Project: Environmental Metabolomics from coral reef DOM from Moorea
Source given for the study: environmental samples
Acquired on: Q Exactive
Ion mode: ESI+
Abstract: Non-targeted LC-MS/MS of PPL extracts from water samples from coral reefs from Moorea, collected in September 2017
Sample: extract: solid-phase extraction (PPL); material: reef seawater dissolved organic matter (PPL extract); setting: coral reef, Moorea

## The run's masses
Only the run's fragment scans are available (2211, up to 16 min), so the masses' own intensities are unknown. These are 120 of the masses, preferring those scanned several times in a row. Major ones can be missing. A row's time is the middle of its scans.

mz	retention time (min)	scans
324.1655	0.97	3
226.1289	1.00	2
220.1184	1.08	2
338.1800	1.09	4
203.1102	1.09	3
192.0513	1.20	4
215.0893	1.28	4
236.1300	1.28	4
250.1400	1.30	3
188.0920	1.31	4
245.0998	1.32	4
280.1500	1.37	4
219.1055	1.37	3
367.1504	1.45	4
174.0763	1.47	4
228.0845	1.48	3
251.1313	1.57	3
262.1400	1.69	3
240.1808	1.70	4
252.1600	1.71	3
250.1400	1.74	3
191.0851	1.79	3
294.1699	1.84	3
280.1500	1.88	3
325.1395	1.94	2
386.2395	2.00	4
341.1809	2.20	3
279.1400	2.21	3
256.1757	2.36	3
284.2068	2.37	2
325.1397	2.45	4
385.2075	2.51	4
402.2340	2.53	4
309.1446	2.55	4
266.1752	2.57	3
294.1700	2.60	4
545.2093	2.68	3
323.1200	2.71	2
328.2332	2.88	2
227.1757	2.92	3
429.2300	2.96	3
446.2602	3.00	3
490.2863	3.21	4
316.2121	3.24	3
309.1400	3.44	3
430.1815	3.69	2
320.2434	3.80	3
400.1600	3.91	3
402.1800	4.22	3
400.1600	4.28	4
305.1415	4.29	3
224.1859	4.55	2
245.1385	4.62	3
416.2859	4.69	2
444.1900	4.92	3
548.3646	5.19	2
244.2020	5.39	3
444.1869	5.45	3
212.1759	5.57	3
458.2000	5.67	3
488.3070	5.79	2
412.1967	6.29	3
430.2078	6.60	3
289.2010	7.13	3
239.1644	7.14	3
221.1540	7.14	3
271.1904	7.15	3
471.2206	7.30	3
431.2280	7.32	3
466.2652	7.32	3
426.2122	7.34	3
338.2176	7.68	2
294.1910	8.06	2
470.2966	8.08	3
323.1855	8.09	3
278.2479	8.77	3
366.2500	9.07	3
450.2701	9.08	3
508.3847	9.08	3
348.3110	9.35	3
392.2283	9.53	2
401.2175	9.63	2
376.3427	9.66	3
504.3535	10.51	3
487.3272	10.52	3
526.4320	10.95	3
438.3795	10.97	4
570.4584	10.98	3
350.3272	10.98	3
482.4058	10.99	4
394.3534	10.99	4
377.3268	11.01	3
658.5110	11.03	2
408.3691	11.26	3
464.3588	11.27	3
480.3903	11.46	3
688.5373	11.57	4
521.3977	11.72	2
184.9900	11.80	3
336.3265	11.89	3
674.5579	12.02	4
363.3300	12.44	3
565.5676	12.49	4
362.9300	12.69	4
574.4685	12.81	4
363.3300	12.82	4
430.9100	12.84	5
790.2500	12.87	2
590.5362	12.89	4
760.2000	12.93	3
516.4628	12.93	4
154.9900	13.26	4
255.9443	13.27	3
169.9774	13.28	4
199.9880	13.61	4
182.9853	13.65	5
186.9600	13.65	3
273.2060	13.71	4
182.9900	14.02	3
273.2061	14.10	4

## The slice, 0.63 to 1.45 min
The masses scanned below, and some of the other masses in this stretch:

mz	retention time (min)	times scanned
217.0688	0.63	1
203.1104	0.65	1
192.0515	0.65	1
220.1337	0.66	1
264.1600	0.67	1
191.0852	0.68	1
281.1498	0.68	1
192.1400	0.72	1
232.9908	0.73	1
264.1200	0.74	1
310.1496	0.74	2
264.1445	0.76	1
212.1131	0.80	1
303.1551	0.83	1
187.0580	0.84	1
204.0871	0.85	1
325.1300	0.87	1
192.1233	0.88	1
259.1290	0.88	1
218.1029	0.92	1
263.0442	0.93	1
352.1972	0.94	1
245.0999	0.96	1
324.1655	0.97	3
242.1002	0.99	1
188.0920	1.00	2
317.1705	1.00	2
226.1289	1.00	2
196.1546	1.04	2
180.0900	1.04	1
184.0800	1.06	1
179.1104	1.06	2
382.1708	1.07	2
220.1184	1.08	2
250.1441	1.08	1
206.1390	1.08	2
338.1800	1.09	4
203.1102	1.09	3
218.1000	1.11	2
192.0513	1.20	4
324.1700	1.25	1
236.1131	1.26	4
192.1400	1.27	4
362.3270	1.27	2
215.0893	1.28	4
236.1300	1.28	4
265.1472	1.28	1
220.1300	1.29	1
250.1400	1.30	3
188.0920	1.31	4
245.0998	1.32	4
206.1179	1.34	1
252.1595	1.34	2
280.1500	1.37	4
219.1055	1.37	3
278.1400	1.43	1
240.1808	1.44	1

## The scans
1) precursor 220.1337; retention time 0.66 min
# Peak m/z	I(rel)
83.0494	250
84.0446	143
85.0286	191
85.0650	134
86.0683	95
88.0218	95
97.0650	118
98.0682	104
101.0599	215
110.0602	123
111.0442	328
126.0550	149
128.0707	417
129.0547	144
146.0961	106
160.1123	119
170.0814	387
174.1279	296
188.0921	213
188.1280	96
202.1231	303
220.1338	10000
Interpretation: Composition C13H18NO2+; not identified further.
Assigned peaks:
  m/z 83.0494 C5H7O+
  m/z 84.0446 C4H6NO+
  m/z 85.0286 C4H5O2+
  m/z 85.0650 C5H9O+
  m/z 97.0650 C6H9O+
  m/z 101.0599 C5H9O2+
  m/z 110.0602 C6H8NO+
  m/z 111.0442 C6H7O2+
  m/z 126.0550 C6H8NO2+ (C7H10 lost)
  m/z 128.0707 C6H10NO2+ (C7H8 lost)
  m/z 146.0961 C10H12N+ (C3H6O2 lost)
  m/z 160.1123 C11H14N+ (C2H4O2 lost)
  m/z 174.1279 C12H16N+ (CH2O2 lost)
  m/z 202.1231 C13H16NO+ (H2O lost)
  m/z 220.1338 C13H18NO2+ (precursor)

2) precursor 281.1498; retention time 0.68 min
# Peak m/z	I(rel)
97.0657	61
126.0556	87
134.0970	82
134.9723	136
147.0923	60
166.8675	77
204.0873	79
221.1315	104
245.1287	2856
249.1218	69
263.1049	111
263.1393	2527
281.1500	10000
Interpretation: Tentative composition C14H21N2O4+.
Assigned peaks:
  m/z 245.1287 C14H17N2O2+ (2 H2O lost)
  m/z 263.1393 C14H19N2O3+ (H2O lost)
  m/z 281.1500 C14H21N2O4+ (precursor)

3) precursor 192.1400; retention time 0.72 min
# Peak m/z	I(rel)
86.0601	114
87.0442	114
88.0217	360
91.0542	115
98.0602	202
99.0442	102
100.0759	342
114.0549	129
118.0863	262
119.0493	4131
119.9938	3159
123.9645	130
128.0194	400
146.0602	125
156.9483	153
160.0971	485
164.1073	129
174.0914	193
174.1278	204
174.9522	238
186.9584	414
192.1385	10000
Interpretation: Composition C12H18NO+; not identified further.
Assigned peaks:
  m/z 98.0602 C5H8NO+ (C7H10 lost)
  m/z 100.0759 C5H10NO+ (C7H8 lost)
  m/z 119.0493 C8H7O+ (C4H11N lost)
  m/z 174.1278 C12H16N+ (H2O lost)
  m/z 192.1385 C12H18NO+ (precursor)

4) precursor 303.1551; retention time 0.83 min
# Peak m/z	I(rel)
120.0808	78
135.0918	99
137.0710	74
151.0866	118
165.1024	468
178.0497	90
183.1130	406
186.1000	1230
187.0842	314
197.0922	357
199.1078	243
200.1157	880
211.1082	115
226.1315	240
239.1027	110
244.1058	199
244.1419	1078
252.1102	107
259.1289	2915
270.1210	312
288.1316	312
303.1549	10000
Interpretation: Ion C13H23N2O6+, likely [M+H]+ of C13H22N2O6; structure open.
Assigned peaks:
  m/z 151.0866 C8H11N2O+
  m/z 165.1024 C9H13N2O+
  m/z 183.1130 C9H15N2O2+
  m/z 197.0922 C9H13N2O3+
  m/z 199.1078 C9H15N2O3+
  m/z 259.1289 C11H19N2O5+ (C2H4O lost)
  m/z 270.1210 C12H18N2O5+•
  m/z 288.1316 C12H20N2O6+•
  m/z 303.1549 C13H23N2O6+ (precursor)
Chance of each structure for C13H22N2O6 [M+H]+:
  CN=C1CC(O)(CO)CC(NC(C(=O)O)C(C)O)=C1OC 0.39
  COC1=C(NCC(C)O)CC(O)(CO)CC1=NCC(=O)O 0.14
  Palythinol, COC1=C(NC(C)CO)CC(O)(CO)CC1=NCC(=O)O 0.10
  none of these 0.37

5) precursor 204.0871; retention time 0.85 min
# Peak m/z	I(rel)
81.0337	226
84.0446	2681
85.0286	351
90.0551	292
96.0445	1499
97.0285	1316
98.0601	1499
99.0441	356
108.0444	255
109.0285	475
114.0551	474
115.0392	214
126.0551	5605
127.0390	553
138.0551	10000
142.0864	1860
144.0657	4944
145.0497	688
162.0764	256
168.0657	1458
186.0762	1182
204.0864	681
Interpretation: Composition C8H14NO5+; not identified further.
Assigned peaks:
  m/z 84.0446 C4H6NO+
  m/z 96.0445 C5H6NO+
  m/z 97.0285 C5H5O2+
  m/z 98.0601 C5H8NO+
  m/z 109.0285 C6H5O2+
  m/z 114.0551 C5H8NO2+ (C3H6O3 lost)
  m/z 126.0551 C6H8NO2+ (C2H6O3 lost)
  m/z 127.0390 C6H7O3+ (C2H7NO2 lost)
  m/z 138.0551 C7H8NO2+
  m/z 142.0864 C7H12NO2+ (CH2O3 lost)
  m/z 144.0657 C6H10NO3+ (C2H4O2 lost)
  m/z 145.0497 C6H9O4+ (C2H5NO lost)
  m/z 168.0657 C8H10NO3+ (2 H2O lost)
  m/z 186.0762 C8H12NO4+ (H2O lost)
  m/z 204.0864 C8H14NO5+ (precursor)

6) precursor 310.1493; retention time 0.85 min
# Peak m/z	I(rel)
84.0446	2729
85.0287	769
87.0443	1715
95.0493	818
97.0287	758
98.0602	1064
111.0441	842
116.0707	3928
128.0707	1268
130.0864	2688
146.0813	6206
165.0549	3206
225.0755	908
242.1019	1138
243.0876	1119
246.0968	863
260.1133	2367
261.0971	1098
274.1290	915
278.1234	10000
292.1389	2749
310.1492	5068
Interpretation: Composition C12H24NO8+; not identified further.
Assigned peaks:
  m/z 84.0446 C4H6NO+
  m/z 85.0287 C4H5O2+
  m/z 87.0443 C4H7O2+
  m/z 95.0493 C6H7O+
  m/z 97.0287 C5H5O2+
  m/z 98.0602 C5H8NO+
  m/z 111.0441 C6H7O2+
  m/z 116.0707 C5H10NO2+
  m/z 128.0707 C6H10NO2+
  m/z 130.0864 C6H12NO2+
  m/z 146.0813 C6H12NO3+
  m/z 165.0549 C9H9O3+
  m/z 225.0755 C11H13O5+
  m/z 242.1019 C11H16NO5+
  m/z 246.0968 C10H16NO6+
  m/z 260.1133 C11H18NO6+
  m/z 261.0971 C11H17O7+
  m/z 274.1290 C12H20NO6+ (2 H2O lost)
  m/z 278.1234 C11H20NO7+ (CH4O lost)
  m/z 292.1389 C12H22NO7+ (H2O lost)
  m/z 310.1492 C12H24NO8+ (precursor)

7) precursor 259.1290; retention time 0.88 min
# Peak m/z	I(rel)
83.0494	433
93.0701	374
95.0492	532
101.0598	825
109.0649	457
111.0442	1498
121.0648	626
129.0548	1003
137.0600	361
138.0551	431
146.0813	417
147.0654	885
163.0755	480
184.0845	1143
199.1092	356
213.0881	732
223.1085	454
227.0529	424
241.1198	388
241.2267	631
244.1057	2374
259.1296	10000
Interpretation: Composition C11H19N2O5+; not identified further.
Assigned peaks:
  m/z 83.0494 C5H7O+
  m/z 93.0701 C7H9+
  m/z 95.0492 C6H7O+
  m/z 101.0598 C5H9O2+
  m/z 109.0649 C7H9O+
  m/z 111.0442 C6H7O2+
  m/z 121.0648 C8H9O+
  m/z 129.0548 C6H9O3+
  m/z 137.0600 C8H9O2+
  m/z 138.0551 C7H8NO2+
  m/z 146.0813 C6H12NO3+
  m/z 147.0654 C6H11O4+
  m/z 163.0755 C10H11O2+
  m/z 184.0845 C8H12N2O3+•
  m/z 213.0881 C9H13N2O4+ (C2H6O lost)
  m/z 223.1085 C11H15N2O3+ (2 H2O lost)
  m/z 244.1057 C10H16N2O5+•
  m/z 259.1296 C11H19N2O5+ (precursor)

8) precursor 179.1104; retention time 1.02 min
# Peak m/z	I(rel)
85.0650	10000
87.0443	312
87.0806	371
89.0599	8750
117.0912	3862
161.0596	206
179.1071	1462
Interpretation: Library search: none. Tentative formulas, best first: C8H19O2S+ 0.86. The first would be C8H18O2S as [M+H]+. Assuming C8H19O2S+: fragment formulas: 117.0912 C6H13O2+, 85.0650 C5H9O+.

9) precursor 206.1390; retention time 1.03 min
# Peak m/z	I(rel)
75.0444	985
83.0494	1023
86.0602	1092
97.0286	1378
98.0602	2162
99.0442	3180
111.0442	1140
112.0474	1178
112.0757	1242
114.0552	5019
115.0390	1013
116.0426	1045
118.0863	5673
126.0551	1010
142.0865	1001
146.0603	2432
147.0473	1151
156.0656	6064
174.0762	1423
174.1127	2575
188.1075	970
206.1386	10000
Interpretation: Composition C9H20NO4+; not identified further.
Assigned peaks:
  m/z 75.0444 C3H7O2+
  m/z 83.0494 C5H7O+
  m/z 86.0602 C4H8NO+
  m/z 97.0286 C5H5O2+
  m/z 98.0602 C5H8NO+
  m/z 99.0442 C5H7O2+
  m/z 111.0442 C6H7O2+
  m/z 112.0757 C6H10NO+
  m/z 118.0863 C5H12NO2+ (C4H8O2 lost)
  m/z 126.0551 C6H8NO2+
  m/z 142.0865 C7H12NO2+
  m/z 174.1127 C8H16NO3+ (CH4O lost)
  m/z 206.1386 C9H20NO4+ (precursor)

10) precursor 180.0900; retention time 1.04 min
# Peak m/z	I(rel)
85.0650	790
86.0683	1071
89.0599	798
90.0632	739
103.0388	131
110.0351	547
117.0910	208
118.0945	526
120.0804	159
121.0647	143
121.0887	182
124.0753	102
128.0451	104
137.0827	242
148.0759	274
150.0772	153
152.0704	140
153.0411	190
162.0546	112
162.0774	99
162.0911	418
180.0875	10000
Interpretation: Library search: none. Formula: undetermined. By mass alone: 152.0704 C8H10NO2+, 137.0827 C6H9N4+, 121.0647 C8H9O+, 117.0910 C6H13O2+, 110.0351 C4H4N3O+, 85.0650 C5H9O+.

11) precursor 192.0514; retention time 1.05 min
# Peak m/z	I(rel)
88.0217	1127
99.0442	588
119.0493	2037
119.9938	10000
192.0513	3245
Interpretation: Ion C7H14NOS2+, likely [M+H]+ of C7H13NOS2; structure open. A better scan would help confirm this.
Assigned peaks:
  m/z 88.0217 C3H6NS+
  m/z 119.9938 C3H6NS2+ (C4H8O lost)
  m/z 192.0513 C7H14NOS2+ (precursor)

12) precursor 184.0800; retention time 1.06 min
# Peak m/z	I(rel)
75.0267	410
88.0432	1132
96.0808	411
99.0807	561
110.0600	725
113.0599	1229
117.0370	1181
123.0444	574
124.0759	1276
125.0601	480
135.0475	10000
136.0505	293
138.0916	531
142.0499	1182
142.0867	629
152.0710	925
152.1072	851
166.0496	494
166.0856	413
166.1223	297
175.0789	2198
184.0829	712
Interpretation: Tentative composition C8H11N2O3+. What was isolated is the M+1 isotope of that ion.

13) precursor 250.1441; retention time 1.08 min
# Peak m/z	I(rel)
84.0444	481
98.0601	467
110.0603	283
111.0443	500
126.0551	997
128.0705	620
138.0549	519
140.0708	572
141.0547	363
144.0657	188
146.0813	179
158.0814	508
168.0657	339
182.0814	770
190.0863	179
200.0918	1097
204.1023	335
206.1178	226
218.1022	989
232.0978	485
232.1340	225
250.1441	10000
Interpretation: Composition C14H20NO3+; not identified further.
Assigned peaks:
  m/z 84.0444 C4H6NO+
  m/z 98.0601 C5H8NO+
  m/z 110.0603 C6H8NO+
  m/z 111.0443 C6H7O2+
  m/z 126.0551 C6H8NO2+
  m/z 128.0705 C6H10NO2+
  m/z 138.0549 C7H8NO2+
  m/z 140.0708 C7H10NO2+
  m/z 141.0547 C7H9O3+
  m/z 144.0657 C6H10NO3+
  m/z 146.0813 C6H12NO3+
  m/z 158.0814 C7H12NO3+ (C7H8 lost)
  m/z 168.0657 C8H10NO3+ (C6H10 lost)
  m/z 182.0814 C9H12NO3+ (C5H8 lost)
  m/z 190.0863 C11H12NO2+ (C3H8O lost)
  m/z 204.1023 C12H14NO2+ (C2H6O lost)
  m/z 206.1178 C12H16NO2+ (C2H4O lost)
  m/z 232.1340 C14H18NO2+ (H2O lost)
  m/z 250.1441 C14H20NO3+ (precursor)

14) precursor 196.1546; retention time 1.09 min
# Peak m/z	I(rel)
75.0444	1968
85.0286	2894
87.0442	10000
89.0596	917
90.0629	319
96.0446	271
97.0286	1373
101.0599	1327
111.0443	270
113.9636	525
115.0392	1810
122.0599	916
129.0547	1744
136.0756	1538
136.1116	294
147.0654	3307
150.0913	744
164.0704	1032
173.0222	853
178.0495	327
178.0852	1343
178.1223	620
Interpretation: Ion C8H22NO4+, likely [M+NH4]+ of C8H18O4; structure open.
Assigned peaks:
  m/z 75.0444 C3H7O2+
  m/z 85.0286 C4H5O2+
  m/z 87.0442 C4H7O2+
  m/z 89.0596 C4H9O2+
  m/z 101.0599 C5H9O2+

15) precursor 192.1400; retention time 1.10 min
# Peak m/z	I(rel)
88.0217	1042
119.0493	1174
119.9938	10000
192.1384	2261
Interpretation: Tentative composition C12H18NO+. Much of the strong signal is not assigned to this ion.

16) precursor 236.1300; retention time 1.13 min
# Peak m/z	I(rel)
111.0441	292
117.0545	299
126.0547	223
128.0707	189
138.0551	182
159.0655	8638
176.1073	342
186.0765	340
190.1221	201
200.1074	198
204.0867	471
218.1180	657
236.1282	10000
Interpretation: Tentative composition C13H18NO3+.

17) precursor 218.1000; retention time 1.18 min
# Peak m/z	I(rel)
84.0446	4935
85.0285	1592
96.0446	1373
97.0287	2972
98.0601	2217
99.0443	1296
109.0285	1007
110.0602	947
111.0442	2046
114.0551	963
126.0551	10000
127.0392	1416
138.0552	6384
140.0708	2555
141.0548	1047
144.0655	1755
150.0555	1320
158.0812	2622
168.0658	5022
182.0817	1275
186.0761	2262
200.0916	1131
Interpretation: Ion C9H16NO5+, likely [M+H]+ of C9H15NO5; structure open.
Assigned peaks:
  m/z 84.0446 C4H6NO+
  m/z 85.0285 C4H5O2+
  m/z 96.0446 C5H6NO+
  m/z 97.0287 C5H5O2+
  m/z 98.0601 C5H8NO+
  m/z 99.0443 C5H7O2+
  m/z 109.0285 C6H5O2+
  m/z 110.0602 C6H8NO+
  m/z 111.0442 C6H7O2+
  m/z 114.0551 C5H8NO2+
  m/z 126.0551 C6H8NO2+ (C3H8O3 lost)
  m/z 127.0392 C6H7O3+ (C3H9NO2 lost)
  m/z 138.0552 C7H8NO2+
  m/z 140.0708 C7H10NO2+ (C2H6O3 lost)
  m/z 141.0548 C7H9O3+ (C2H7NO2 lost)
  m/z 144.0655 C6H10NO3+ (C3H6O2 lost)
  m/z 150.0555 C8H8NO2+
  m/z 158.0812 C7H12NO3+ (C2H4O2 lost)
  m/z 168.0658 C8H10NO3+
  m/z 182.0817 C9H12NO3+ (2 H2O lost)
  m/z 186.0761 C8H12NO4+ (CH4O lost)
  m/z 200.0916 C9H14NO4+ (H2O lost)

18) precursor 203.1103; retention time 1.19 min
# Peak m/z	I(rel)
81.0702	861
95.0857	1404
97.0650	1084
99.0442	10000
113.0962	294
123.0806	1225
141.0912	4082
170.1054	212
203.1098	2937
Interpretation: Tentative composition C10H19O2S+.
Assigned peaks:
  m/z 81.0702 C6H9+
  m/z 95.0857 C7H11+
  m/z 97.0650 C6H9O+
  m/z 99.0442 C5H7O2+
  m/z 123.0806 C8H11O+
  m/z 141.0912 C8H13O2+ (C2H6S lost)
  m/z 203.1098 C10H19O2S+ (precursor)

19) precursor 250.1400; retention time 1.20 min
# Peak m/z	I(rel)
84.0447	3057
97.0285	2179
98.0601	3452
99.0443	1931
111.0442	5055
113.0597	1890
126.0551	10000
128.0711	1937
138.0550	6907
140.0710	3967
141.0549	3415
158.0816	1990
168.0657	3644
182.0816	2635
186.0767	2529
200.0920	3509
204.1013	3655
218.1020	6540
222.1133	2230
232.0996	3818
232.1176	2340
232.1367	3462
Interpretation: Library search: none. Formula: undetermined. By mass alone: 158.0816 C7H12NO3+, 141.0549 C7H9O3+, 140.0710 C7H10NO2+, 128.0711 C6H10NO2+, 126.0551 C6H8NO2+, 113.0597 C6H9O2+, 111.0442 C6H7O2+, 99.0443 C5H7O2+, 98.0601 C5H8NO+, 97.0285 C5H5O2+, 84.0447 C4H6NO+. Often a marker: 84.0447 (glutamate or glutamine fragment); isomers are possible.

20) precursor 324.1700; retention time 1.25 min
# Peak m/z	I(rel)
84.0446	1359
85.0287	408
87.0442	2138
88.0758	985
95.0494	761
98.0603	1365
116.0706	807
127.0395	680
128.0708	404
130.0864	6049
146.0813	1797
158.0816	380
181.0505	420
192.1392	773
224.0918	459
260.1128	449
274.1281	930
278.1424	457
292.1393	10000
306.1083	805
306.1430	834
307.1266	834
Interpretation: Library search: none. Formula: undetermined. By mass alone: 146.0813 C6H12NO3+, 130.0864 C6H12NO2+, 116.0706 C5H10NO2+, 98.0603 C5H8NO+, 95.0494 C6H7O+, 88.0758 C4H10NO+, 87.0442 C4H7O2+, 84.0446 C4H6NO+.

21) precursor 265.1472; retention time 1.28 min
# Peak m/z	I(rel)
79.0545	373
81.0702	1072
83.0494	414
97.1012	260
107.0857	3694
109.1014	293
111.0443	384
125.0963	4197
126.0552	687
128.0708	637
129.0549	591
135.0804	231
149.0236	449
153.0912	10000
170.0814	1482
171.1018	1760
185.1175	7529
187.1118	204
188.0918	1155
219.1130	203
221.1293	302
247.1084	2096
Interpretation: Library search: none. Tentative formulas, best first: C12H25O4S+ 0.89. The first would be C12H24O4S as [M+H]+. Assuming C12H25O4S+: assigned ions: 185.1175 C10H17O3+, 171.1018 C9H15O3+, 153.0912 C9H13O2+, 129.0549 C6H9O3+, 125.0963 C8H13O+, 107.0857 C8H11+, 83.0494 C5H7O+, 81.0702 C6H9+.

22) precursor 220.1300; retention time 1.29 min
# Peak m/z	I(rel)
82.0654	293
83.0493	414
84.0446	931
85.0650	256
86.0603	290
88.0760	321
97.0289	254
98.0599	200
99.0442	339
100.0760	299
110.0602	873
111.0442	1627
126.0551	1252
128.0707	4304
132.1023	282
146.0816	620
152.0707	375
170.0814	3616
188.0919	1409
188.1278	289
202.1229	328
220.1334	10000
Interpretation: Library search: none. Tentative formulas, best first: C8H18N3O4+ 0.64. The first would be C8H17N3O4 as [M+H]+. Assuming C8H18N3O4+: assigned product ions: 146.0816 C6H12NO3+, 132.1023 C6H14NO2+, 128.0707 C6H10NO2+, 126.0551 C6H8NO2+, 111.0442 C6H7O2+, 110.0602 C6H8NO+, 100.0760 C5H10NO+, 99.0442 C5H7O2+, 98.0599 C5H8NO+, 97.0289 C5H5O2+, 88.0760 C4H10NO+, 86.0603 C4H8NO+, 85.0650 C5H9O+, 84.0446 C4H6NO+, 83.0493 C5H7O+, 82.0654 C5H8N+.

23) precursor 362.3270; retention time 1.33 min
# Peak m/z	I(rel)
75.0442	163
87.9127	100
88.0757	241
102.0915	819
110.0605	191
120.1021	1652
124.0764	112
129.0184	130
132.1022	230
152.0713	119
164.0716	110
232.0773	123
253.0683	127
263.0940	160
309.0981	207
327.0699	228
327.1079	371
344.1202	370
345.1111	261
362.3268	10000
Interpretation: Ion C20H44NO4+, likely [M]+ of C20H44NO4; structure open.
Assigned peaks:
  m/z 75.0442 C3H7O2+
  m/z 88.0757 C4H10NO+
  m/z 102.0915 C5H12NO+
  m/z 110.0605 C6H8NO+
  m/z 120.1021 C5H14NO2+
  m/z 124.0764 C7H10NO+
  m/z 132.1022 C6H14NO2+
  m/z 362.3268 C20H44NO4+ (precursor)
Chance of each structure for C20H44NO4 [M]+:
  CCCCCCCCCCCCOCC(O)C[N+](C)(CCO)CCO 0.14
  none of these 0.86

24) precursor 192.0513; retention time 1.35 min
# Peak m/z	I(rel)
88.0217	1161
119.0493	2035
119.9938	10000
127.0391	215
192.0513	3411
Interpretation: Ion C7H14NOS2+, likely [M+H]+ of C7H13NOS2; structure open. A better scan would help confirm this.
Assigned peaks:
  m/z 88.0217 C3H6NS+
  m/z 119.9938 C3H6NS2+ (C4H8O lost)
  m/z 192.0513 C7H14NOS2+ (precursor)

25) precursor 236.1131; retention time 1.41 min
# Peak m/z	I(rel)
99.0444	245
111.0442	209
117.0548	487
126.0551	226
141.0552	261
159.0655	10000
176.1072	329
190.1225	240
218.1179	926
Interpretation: Likely triacetin, CC(=O)OCC(COC(C)=O)OC(C)=O (C9H14O6, [M+NH4]+).
Assigned peaks:
  m/z 117.0548 C5H9O3+
  m/z 159.0655 C7H11O4+ (C2H7NO2 lost)
Chance of each structure for C9H14O6 [M+NH4]+:
  triacetin, CC(=O)OCC(COC(C)=O)OC(C)=O 0.81
  1,1-diacetyloxypropan-2-yl acetate, CC(=O)OC(C)C(OC(C)=O)OC(C)=O 0.04
  none of these 0.15

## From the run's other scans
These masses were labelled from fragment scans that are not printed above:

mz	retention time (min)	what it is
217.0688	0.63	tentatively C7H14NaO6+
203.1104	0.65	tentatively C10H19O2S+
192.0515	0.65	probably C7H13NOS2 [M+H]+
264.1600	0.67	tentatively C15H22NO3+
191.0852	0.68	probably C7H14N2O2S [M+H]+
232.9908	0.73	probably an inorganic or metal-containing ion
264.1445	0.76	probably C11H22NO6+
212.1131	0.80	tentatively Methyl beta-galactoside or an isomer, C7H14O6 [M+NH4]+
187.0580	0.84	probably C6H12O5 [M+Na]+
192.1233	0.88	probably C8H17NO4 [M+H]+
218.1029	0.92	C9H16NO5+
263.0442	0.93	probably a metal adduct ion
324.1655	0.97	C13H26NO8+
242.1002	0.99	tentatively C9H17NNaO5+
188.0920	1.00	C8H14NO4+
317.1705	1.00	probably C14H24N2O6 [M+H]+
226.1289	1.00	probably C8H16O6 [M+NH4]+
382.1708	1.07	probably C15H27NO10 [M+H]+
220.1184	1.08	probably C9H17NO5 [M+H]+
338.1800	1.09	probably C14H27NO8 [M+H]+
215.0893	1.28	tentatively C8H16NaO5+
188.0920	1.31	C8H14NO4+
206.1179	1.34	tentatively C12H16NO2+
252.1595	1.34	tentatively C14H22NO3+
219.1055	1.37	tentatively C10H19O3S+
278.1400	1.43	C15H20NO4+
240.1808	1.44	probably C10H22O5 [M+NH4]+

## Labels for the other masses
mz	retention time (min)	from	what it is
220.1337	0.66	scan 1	C13H18NO2+
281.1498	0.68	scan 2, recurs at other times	tentatively C14H21N2O4+ (perhaps background, or a peak's tail)
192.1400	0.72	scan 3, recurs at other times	C12H18NO+ (perhaps background, or a peak's tail)
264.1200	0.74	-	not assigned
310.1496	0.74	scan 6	C12H24NO8+
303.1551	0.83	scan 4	probably C13H22N2O6 [M+H]+
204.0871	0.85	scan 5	C8H14NO5+
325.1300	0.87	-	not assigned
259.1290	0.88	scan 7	C11H19N2O5+
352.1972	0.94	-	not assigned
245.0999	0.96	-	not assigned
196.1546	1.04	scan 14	probably C8H18O4 [M+NH4]+
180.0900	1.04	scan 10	not assigned
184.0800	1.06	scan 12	perhaps an isotope peak of C8H11N2O3+
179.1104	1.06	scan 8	not assigned
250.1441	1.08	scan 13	C14H20NO3+
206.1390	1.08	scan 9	C9H20NO4+
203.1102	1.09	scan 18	tentatively C10H19O2S+
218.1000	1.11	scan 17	probably C9H15NO5 [M+H]+
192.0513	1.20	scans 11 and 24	probably C7H13NOS2 [M+H]+
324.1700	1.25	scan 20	not assigned
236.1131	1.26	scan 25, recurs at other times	likely triacetin, C9H14O6 [M+NH4]+ (perhaps background, or a peak's tail)
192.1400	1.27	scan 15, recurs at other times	tentatively C12H18NO+ (the spectrum may be mixed) (perhaps background, or a peak's tail)
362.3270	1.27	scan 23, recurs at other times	probably C20H44NO4 [M]+ (perhaps background, or a peak's tail)
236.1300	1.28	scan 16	tentatively C13H18NO3+
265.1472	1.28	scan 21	not assigned
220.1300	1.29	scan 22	not assigned
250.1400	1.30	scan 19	not assigned
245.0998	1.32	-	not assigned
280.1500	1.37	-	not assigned